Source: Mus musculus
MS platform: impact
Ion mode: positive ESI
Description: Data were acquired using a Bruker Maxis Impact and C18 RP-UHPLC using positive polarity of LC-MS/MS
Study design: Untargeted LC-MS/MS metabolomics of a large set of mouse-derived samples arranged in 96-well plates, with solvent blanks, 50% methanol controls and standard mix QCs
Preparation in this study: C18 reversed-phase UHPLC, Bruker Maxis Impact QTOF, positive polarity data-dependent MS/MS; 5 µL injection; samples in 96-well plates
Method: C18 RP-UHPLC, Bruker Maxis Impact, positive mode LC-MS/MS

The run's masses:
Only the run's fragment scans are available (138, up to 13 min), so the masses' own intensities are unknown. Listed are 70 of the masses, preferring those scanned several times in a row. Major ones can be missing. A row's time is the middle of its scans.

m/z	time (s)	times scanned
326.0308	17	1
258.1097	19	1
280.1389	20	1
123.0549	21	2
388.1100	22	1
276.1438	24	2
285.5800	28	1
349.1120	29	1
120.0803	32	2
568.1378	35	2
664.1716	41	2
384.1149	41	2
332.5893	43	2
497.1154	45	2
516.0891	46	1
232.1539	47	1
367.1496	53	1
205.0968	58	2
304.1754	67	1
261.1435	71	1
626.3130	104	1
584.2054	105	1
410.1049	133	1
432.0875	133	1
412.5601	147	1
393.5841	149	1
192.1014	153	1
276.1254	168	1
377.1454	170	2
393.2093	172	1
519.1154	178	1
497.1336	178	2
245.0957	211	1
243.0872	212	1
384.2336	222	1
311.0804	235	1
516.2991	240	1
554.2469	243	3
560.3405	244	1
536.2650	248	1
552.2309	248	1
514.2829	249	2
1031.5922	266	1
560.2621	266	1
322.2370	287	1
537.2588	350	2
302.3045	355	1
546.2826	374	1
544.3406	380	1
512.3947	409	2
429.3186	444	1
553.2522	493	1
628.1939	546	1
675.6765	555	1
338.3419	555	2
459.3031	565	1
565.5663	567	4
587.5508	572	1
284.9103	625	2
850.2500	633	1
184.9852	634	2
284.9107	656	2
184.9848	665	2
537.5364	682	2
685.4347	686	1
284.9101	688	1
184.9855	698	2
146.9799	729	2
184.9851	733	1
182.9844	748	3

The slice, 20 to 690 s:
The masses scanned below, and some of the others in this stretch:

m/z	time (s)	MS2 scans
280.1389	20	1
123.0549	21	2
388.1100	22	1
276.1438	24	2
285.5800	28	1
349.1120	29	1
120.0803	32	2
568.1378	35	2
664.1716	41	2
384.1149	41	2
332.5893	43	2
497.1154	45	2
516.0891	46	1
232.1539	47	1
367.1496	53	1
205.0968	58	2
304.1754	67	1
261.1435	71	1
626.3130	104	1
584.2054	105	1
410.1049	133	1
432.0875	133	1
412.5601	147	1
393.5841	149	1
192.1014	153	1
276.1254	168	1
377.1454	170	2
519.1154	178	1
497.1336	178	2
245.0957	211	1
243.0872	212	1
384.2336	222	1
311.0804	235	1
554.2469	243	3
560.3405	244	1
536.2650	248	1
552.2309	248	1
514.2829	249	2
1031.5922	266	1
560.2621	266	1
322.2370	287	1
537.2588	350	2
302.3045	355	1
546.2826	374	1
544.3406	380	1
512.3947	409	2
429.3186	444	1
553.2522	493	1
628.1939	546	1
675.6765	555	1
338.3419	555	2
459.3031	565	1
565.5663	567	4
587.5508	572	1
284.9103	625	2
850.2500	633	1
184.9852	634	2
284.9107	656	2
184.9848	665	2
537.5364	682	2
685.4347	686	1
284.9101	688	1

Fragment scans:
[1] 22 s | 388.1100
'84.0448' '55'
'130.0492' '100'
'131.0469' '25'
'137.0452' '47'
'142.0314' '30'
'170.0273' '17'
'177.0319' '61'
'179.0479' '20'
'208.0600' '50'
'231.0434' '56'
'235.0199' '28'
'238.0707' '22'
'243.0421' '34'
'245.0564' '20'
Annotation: Small ions: 130.0492 C5H8NO3+, 84.0448 C4H6NO+. No formula scored well. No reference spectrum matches.

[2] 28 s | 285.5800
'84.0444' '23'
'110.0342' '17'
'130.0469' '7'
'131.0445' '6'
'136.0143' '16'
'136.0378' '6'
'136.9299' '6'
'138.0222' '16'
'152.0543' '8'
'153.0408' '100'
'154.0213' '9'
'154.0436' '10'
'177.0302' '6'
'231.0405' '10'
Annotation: Small ions: 84.0444 C4H6NO+. No formula scored well. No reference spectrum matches.

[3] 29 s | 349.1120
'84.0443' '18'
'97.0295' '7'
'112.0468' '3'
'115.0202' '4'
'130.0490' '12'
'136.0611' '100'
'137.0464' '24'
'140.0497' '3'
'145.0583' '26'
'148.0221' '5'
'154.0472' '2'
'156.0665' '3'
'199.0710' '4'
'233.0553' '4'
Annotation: Small ions: 130.0490 C5H8NO3+, 84.0443 C4H6NO+. No formula scored well. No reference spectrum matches.

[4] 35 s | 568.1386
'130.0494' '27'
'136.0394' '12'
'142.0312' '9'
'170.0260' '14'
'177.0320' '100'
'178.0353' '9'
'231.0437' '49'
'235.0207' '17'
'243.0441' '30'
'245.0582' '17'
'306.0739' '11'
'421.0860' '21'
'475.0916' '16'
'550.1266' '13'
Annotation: Neutral losses: H2O to 550.1266. Small ions: 130.0494 C5H8NO3+. Formula candidates: C27H26N3O9S+ 0.18. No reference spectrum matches.

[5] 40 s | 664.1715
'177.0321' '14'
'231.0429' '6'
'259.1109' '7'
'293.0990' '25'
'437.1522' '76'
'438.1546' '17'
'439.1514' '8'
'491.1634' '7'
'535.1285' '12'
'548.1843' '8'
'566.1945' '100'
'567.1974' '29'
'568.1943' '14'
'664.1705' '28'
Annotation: Neutral losses: H3PO4 to 566.1945, C5H7NO3 to 535.1285. No formula scored well. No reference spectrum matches.

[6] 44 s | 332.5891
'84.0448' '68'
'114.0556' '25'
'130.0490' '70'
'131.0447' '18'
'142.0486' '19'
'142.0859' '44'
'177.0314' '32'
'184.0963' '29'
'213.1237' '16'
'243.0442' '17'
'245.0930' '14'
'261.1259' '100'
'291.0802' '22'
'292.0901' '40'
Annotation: Small ions: 130.0490 C5H8NO3+, 84.0448 C4H6NO+. No formula scored well. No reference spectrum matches.

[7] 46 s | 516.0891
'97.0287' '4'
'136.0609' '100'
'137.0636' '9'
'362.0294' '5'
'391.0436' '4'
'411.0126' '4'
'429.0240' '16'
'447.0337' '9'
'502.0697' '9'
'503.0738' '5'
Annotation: [M+H]+ of C14H23N5O12P2; best candidate, uncertain: CC(O)C(O)COP(=O)(O)OP(=O)(O)OCC1OC(n2cnc3c(N)ncnc32)C(O)C1O. (p = 0.50).
Fragment ions: 97.0287 C5H5O2+; 362.0294 C11H14N3O7P2+; 429.0240 C13H13N5O8P2+•; 502.0697 C13H22N5O12P2+ (CH2 lost)
Structure candidates for C14H23N5O12P2 [M+H]+, most likely first: CC(O)C(O)COP(=O)(O)OP(=O)(O)OCC1OC(n2cnc3c(N)ncnc32)C(O)C1O 0.50; none of these 0.50

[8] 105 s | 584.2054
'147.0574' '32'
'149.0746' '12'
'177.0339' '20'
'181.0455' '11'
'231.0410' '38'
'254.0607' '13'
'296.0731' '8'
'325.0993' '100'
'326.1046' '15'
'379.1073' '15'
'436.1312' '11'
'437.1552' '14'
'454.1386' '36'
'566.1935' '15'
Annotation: Tentative composition C21H38N5O10S2+. (p = 0.52).
Fragment ions: 147.0574 C5H11N2OS+; 149.0746 C5H13N2OS+; 454.1386 C18H24N5O7S+; 566.1935 C21H36N5O9S2+ (H2O lost)

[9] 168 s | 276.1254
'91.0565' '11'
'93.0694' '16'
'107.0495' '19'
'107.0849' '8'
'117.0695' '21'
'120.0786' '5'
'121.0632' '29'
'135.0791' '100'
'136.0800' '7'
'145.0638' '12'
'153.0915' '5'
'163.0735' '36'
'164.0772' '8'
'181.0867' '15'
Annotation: Small ions: 117.0695 C9H9+, 107.0849 C8H11+, 93.0694 C7H9+. No formula scored well. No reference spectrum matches.

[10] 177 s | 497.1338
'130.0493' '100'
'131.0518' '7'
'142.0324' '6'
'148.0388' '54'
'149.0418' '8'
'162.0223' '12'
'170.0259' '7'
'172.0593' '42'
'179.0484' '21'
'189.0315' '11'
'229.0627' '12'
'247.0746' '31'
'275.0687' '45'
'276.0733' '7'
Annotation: Likely formula C20H24N4O9S ([M+H]+, ion C20H25N4O9S+). (p = 0.81). Class: Carboxylic acids and derivatives.
Fragment ions: 130.0493 C5H8NO3+; 142.0324 C6H8NOS+; 148.0388 C8H6NO2+; 162.0223 C5H8NO3S+; 170.0259 C7H8NO2S+; 172.0593 C7H10NO4+
Structure candidates for C20H24N4O9S [M+H]+, most likely first: CC(=O)NC(CCC(=O)NC(CSC(=O)c1ccccc1NC=O)C(=O)NCC(=O)O)C(=O)O (in silico) 0.10; none of these 0.90

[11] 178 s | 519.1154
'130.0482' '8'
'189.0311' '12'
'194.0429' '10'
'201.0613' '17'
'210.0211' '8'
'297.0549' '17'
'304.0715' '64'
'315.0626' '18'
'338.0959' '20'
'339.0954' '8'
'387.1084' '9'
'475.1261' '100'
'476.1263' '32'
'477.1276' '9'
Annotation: Appears at about the same time as scan 10, and the two masses fit one molecule, C20H24N4O9S, as [M+H]+ there and [M+Na]+ here. So this ion is probably C20H24N4NaO9S+.
Fragment ions: 201.0613 C6H9N4O4+; 297.0549 C15H14NaO3S+; 475.1261 C19H24N4NaO7S+ (CO2 lost)

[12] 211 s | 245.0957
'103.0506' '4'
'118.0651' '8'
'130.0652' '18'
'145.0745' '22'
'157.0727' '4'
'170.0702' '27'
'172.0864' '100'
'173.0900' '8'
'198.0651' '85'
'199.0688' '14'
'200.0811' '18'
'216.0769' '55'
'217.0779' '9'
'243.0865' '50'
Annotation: Small ions: 172.0864 C10H10N3+, 170.0702 C10H8N3+. No formula scored well. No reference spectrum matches.

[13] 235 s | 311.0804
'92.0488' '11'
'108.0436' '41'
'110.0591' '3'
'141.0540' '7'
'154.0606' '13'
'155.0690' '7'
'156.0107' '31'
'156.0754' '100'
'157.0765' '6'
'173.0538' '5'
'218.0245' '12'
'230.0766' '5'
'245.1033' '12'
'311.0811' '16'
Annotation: Likely Sulfadimethoxine, COc1cc(NS(=O)(=O)c2ccc(N)cc2)nc(OC)n1 (C12H14N4O4S, [M+H]+). (p = 0.78). Class: Benzene and substituted derivatives.
Fragment ions: 92.0488 C6H6N+; 108.0436 C6H6NO+; 141.0540 C7H9O3+; 154.0606 C6H8N3O2+; 155.0690 C8H11O3+; 156.0107 C6H6NO2S+; 156.0754 C6H10N3O2+; 218.0245 C9H6N4OS+•; 245.1033 C12H13N4O2+ (H2O2S lost); 311.0811 precursor
Structure candidates for C12H14N4O4S [M+H]+, most likely first: Sulfadimethoxine, COc1cc(NS(=O)(=O)c2ccc(N)cc2)nc(OC)n1 0.78; sulphamoprine, COc1cc(OC)nc(NS(=O)(=O)c2ccc(N)cc2)n1 0.09; Sulfadoxine, COc1ncnc(NS(=O)(=O)c2ccc(N)cc2)c1OC 0.05; none of these 0.08

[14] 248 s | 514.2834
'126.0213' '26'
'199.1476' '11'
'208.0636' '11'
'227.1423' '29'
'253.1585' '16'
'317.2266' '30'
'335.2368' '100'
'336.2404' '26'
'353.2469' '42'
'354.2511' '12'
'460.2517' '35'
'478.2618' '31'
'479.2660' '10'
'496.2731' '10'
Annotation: Likely 7-oxo-taurodeoxycholate, CC(CCC(=O)NCCS(=O)(=O)O)C1CCC2C3C(=O)CC4CC(O)CCC4(C)C3CC(O)C12C (C26H43NO7S, [M+H]+). (p = 0.70). Class: Steroids and steroid derivatives.
Fragment ions: 126.0213 C2H8NO3S+; 199.1476 C15H19+; 208.0636 C7H14NO4S+; 227.1423 C16H19O+; 253.1585 C18H21O+; 317.2266 C24H29+; 335.2368 C24H31O+; 353.2469 C24H33O2+; 460.2517 C26H38NO4S+ (3 H2O lost); 478.2618 C26H40NO5S+ (2 H2O lost); 496.2731 C26H42NO6S+ (H2O lost)
Structure candidates for C26H43NO7S [M+H]+, most likely first: 7-oxo-taurodeoxycholate, CC(CCC(=O)NCCS(=O)(=O)O)C1CCC2C3C(=O)CC4CC(O)CCC4(C)C3CC(O)C12C 0.70; none of these 0.30

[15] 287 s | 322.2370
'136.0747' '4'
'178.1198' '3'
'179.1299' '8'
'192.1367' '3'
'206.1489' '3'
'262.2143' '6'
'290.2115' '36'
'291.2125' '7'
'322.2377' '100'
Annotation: Tentatively methyl 12-(5-hydroxy-6-methyl-2-pyridinyl)dodecanoate, COC(=O)CCCCCCCCCCCc1ccc(O)c(C)n1 or a related isomer (C19H31NO3, [M+H]+). (p = 0.50).
Fragment ions: 136.0747 C8H10NO+; 179.1299 C11H17NO+•; 192.1367 C12H18NO+; 290.2115 C18H28NO2+ (CH4O lost); 322.2377 precursor
Structure candidates for C19H31NO3 [M+H]+, most likely first: methyl 12-(5-hydroxy-6-methyl-2-pyridinyl)dodecanoate, COC(=O)CCCCCCCCCCCc1ccc(O)c(C)n1 0.27; none of these 0.73

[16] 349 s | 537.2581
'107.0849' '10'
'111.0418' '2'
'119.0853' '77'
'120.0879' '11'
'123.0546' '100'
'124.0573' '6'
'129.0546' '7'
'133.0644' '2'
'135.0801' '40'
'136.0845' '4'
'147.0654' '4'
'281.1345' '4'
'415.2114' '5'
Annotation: Small ions: 135.0801 C9H11O+, 129.0546 C6H9O3+, 119.0853 C9H11+, 107.0849 C8H11+. No formula scored well. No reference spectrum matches.

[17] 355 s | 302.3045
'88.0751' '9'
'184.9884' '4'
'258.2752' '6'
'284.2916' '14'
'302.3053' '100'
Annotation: Likely formula C18H39NO2 ([M+H]+, ion C18H40NO2+).

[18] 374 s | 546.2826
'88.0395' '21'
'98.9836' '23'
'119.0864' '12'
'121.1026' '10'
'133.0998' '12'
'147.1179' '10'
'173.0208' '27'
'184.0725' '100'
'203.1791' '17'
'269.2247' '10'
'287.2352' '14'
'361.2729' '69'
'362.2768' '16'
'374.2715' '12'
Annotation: A weak lead: LPS 20:4, C26H44NO9P, [M+H]+. (p = 0.58).
Fragment ions: 88.0395 C3H6NO2+; 98.9836 H4O4P+; 133.0998 C10H13+; 173.0208 C3H10O6P+; 184.0725 C5H15NO4P+; 203.1791 C15H23+; 269.2247 C20H29+; 287.2352 C20H31O+; 361.2729 C23H37O3+

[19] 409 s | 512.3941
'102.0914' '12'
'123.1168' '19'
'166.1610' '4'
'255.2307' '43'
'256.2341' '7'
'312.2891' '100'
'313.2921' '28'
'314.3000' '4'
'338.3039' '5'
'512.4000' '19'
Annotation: Likely formula C29H53NO6 ([M+H]+, ion C29H54NO6+). (p = 0.75).
Fragment ions: 102.0914 C5H12NO+; 123.1168 C9H15+; 255.2307 C16H31O2+; 312.2891 C19H38NO2+; 338.3039 C21H40NO2+
Structure candidates for C29H53NO6 [M+H]+, most likely first: CCCCCCCCCCCCCC(=O)OCCN1C(C)(C)CC(OC(=O)CCC(=O)O)CC1(C)C (in silico) 0.17; none of these 0.83

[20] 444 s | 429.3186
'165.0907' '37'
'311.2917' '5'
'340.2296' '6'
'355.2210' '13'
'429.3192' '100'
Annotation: Tentative composition C24H45O6+. This scan alone may not settle the call. (p = 0.67).
Fragment ions: 165.0907 C10H13O2+; 429.3192 precursor

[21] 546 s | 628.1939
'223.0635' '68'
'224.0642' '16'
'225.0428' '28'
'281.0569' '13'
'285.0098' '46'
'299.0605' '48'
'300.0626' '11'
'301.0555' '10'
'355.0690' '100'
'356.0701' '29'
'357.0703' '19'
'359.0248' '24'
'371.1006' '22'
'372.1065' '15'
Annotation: Reads as siloxane background ion. (p = 0.95)

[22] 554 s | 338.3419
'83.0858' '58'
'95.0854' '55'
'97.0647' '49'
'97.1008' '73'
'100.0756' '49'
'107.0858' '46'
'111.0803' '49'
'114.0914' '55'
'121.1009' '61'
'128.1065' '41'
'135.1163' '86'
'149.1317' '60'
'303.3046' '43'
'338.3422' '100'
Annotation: FA 22:1 amide, C22H43NO, [M+H]+ (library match). Class: fatty acid amide.
Fragment ions: 83.0858 C6H11+; 95.0854 C7H11+; 97.0647 C6H9O+; 97.1008 C7H13+; 100.0756 C5H10NO+; 107.0858 C8H11+; 111.0803 C7H11O+; 114.0914 C6H12NO+; 121.1009 C9H13+; 128.1065 C7H14NO+; 135.1163 C10H15+; 149.1317 C11H17+; 303.3046 C22H39+ (H2O + NH3 lost); 338.3422 precursor

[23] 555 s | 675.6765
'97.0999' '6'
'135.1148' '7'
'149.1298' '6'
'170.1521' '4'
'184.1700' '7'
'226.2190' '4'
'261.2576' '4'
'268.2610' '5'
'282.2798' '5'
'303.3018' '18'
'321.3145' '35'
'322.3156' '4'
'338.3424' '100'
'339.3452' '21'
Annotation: Elutes with scan 22, and the two masses fit one molecule, C22H43NO, as [M+H]+ there and [2M+H]+ here. So this ion is probably C44H87N2O2+.

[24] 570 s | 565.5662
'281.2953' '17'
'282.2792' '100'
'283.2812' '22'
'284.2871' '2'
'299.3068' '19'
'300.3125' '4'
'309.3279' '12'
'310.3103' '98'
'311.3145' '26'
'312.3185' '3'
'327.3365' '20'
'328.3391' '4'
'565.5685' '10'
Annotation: Likely N-[2-(hexadecanoylamino)ethyl]octadecanamide, CCCCCCCCCCCCCCCCCC(=O)NCCNC(=O)CCCCCCCCCCCCCCC or a close isomer (C36H72N2O2, [M+H]+). (p = 0.73). Class: Fatty Acyls.
Fragment ions: 281.2953 C18H37N2+; 282.2792 C18H36NO+; 310.3103 C20H40NO+; 327.3365 C20H43N2O+; 565.5685 precursor

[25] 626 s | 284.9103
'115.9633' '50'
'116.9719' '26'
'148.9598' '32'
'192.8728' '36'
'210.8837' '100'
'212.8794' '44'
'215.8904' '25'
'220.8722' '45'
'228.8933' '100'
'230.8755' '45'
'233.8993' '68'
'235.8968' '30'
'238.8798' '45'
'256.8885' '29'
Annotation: Reads as inorganic or metal-containing ion. (p = 0.80)

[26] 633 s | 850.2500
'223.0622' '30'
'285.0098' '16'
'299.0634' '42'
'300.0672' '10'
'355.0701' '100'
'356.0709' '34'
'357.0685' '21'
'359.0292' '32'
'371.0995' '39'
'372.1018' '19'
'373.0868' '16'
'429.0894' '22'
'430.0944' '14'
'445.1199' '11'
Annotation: Reads as siloxane background ion. (p = 0.95)

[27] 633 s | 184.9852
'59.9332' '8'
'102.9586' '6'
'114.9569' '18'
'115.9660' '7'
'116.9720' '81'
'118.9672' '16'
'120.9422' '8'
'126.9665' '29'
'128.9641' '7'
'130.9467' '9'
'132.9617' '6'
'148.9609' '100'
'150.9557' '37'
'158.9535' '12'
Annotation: Reads as inorganic or metal-containing ion. (p = 0.80)

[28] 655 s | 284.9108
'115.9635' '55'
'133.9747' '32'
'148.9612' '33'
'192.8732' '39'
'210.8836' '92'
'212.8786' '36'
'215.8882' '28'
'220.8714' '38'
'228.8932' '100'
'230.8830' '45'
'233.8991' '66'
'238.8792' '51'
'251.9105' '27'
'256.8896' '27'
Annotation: Reads as inorganic or metal-containing ion. (p = 0.80)

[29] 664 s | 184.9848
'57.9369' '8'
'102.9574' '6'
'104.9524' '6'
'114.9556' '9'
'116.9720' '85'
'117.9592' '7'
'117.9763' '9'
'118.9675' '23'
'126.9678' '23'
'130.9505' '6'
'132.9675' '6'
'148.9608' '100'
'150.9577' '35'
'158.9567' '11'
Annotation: Reads as inorganic or metal-containing ion. (p = 0.80)

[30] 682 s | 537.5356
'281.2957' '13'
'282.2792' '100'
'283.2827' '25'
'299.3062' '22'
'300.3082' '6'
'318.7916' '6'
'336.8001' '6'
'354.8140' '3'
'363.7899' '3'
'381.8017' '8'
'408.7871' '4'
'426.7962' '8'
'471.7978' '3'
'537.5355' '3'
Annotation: Tentatively N-[2-(hexadecanoylamino)ethyl]hexadecanamide, CCCCCCCCCCCCCCCC(=O)NCCNC(=O)CCCCCCCCCCCCCCC or a related isomer (C34H68N2O2, [M+H]+). (p = 0.66). Class: Fatty Acyls.
Fragment ions: 282.2792 C18H36NO+; 537.5355 precursor

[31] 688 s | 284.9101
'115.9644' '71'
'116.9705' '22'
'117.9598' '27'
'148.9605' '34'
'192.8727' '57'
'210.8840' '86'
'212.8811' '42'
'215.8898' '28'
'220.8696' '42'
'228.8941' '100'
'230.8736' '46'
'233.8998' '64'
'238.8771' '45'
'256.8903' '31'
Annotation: Reads as inorganic or metal-containing ion. (p = 0.80)

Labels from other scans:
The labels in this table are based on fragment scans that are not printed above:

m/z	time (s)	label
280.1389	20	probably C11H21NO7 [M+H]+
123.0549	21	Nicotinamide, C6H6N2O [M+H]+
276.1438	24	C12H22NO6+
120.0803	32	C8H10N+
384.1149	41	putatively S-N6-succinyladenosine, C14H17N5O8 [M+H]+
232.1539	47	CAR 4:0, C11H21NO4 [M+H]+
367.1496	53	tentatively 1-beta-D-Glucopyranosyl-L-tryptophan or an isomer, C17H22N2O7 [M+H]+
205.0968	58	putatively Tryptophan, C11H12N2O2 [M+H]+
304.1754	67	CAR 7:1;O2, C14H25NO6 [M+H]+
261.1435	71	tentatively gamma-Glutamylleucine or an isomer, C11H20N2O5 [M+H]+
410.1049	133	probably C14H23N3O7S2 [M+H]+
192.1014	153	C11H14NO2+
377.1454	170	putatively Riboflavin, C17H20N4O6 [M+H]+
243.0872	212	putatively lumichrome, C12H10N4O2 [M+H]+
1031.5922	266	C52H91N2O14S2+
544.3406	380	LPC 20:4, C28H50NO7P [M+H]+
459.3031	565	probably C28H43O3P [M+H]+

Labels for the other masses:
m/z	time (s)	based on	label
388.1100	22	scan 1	not assigned
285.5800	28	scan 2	not assigned
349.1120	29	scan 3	not assigned
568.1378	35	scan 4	not assigned
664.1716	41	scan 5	not assigned
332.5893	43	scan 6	not assigned
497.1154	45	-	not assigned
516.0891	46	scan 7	tentatively CC(O)C(O)COP(=O)(O)OP(=O)(O)OCC1OC(n2cnc3c(N)ncnc32)C(O)C1O, C14H23N5O12P2 [M+H]+
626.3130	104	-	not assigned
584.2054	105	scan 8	tentatively C21H38N5O10S2+
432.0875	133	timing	probably [M+Na]+ of the molecule that gives 410.1049 (C14H23N3O7S2)
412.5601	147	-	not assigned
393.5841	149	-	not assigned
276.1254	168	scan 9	not assigned
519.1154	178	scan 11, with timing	probably [M+Na]+ of the molecule that gives 497.1336 (C20H24N4O9S)
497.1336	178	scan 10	probably C20H24N4O9S [M+H]+
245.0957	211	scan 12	not assigned
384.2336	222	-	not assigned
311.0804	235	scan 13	likely Sulfadimethoxine, C12H14N4O4S [M+H]+, often an added standard
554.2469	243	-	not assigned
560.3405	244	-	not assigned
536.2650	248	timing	probably [M+Na]+ of the molecule that gives 514.2829 (likely 7-oxo-taurodeoxycholate)
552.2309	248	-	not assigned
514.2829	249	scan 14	likely 7-oxo-taurodeoxycholate, C26H43NO7S [M+H]+
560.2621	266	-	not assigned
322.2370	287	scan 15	tentatively methyl 12-(5-hydroxy-6-methyl-2-pyridinyl)dodecanoate or an isomer, C19H31NO3 [M+H]+
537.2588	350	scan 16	not assigned
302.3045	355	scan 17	probably C18H39NO2 [M+H]+
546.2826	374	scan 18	tentatively LPS 20:4, C26H44NO9P [M+H]+
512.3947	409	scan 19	probably C29H53NO6 [M+H]+
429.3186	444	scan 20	tentatively C24H45O6+
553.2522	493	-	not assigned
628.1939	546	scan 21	probably a siloxane background ion
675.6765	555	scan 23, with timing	probably [2M+H]+ of the molecule that gives 338.3419 (putatively FA 22:1 amide), usually a lab contaminant
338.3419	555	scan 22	putatively FA 22:1 amide, C22H43NO [M+H]+, usually a lab contaminant
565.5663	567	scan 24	likely N-[2-(hexadecanoylamino)ethyl]octadecanamide or an isomer, C36H72N2O2 [M+H]+, usually a lab contaminant
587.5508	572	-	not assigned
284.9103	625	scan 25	probably an inorganic or metal-containing ion
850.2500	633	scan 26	probably a siloxane background ion
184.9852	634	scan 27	probably an inorganic or metal-containing ion
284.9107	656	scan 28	probably an inorganic or metal-containing ion
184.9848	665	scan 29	probably an inorganic or metal-containing ion
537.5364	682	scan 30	tentatively N-[2-(hexadecanoylamino)ethyl]hexadecanamide or an isomer, C34H68N2O2 [M+H]+, usually a lab contaminant
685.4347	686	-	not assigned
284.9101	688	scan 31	probably an inorganic or metal-containing ion

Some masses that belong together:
- At 133 s, 2 masses probably come from one molecule, C14H23N3O7S2: 410.1049 [M+H]+ and 432.0875 [M+Na]+.
- At 178 s, 2 masses probably come from one molecule, C20H24N4O9S: 497.1336 [M+H]+ and 519.1154 [M+Na]+.
- At 249 s, 2 masses probably come from one molecule, likely 7-oxo-taurodeoxycholate (C26H43NO7S): 514.2829 [M+H]+ and 536.2650 [M+Na]+.
- At 555 s, 2 masses probably come from one molecule, putatively FA 22:1 amide (C22H43NO), usually a lab contaminant: 338.3419 [M+H]+ and 675.6765 [2M+H]+.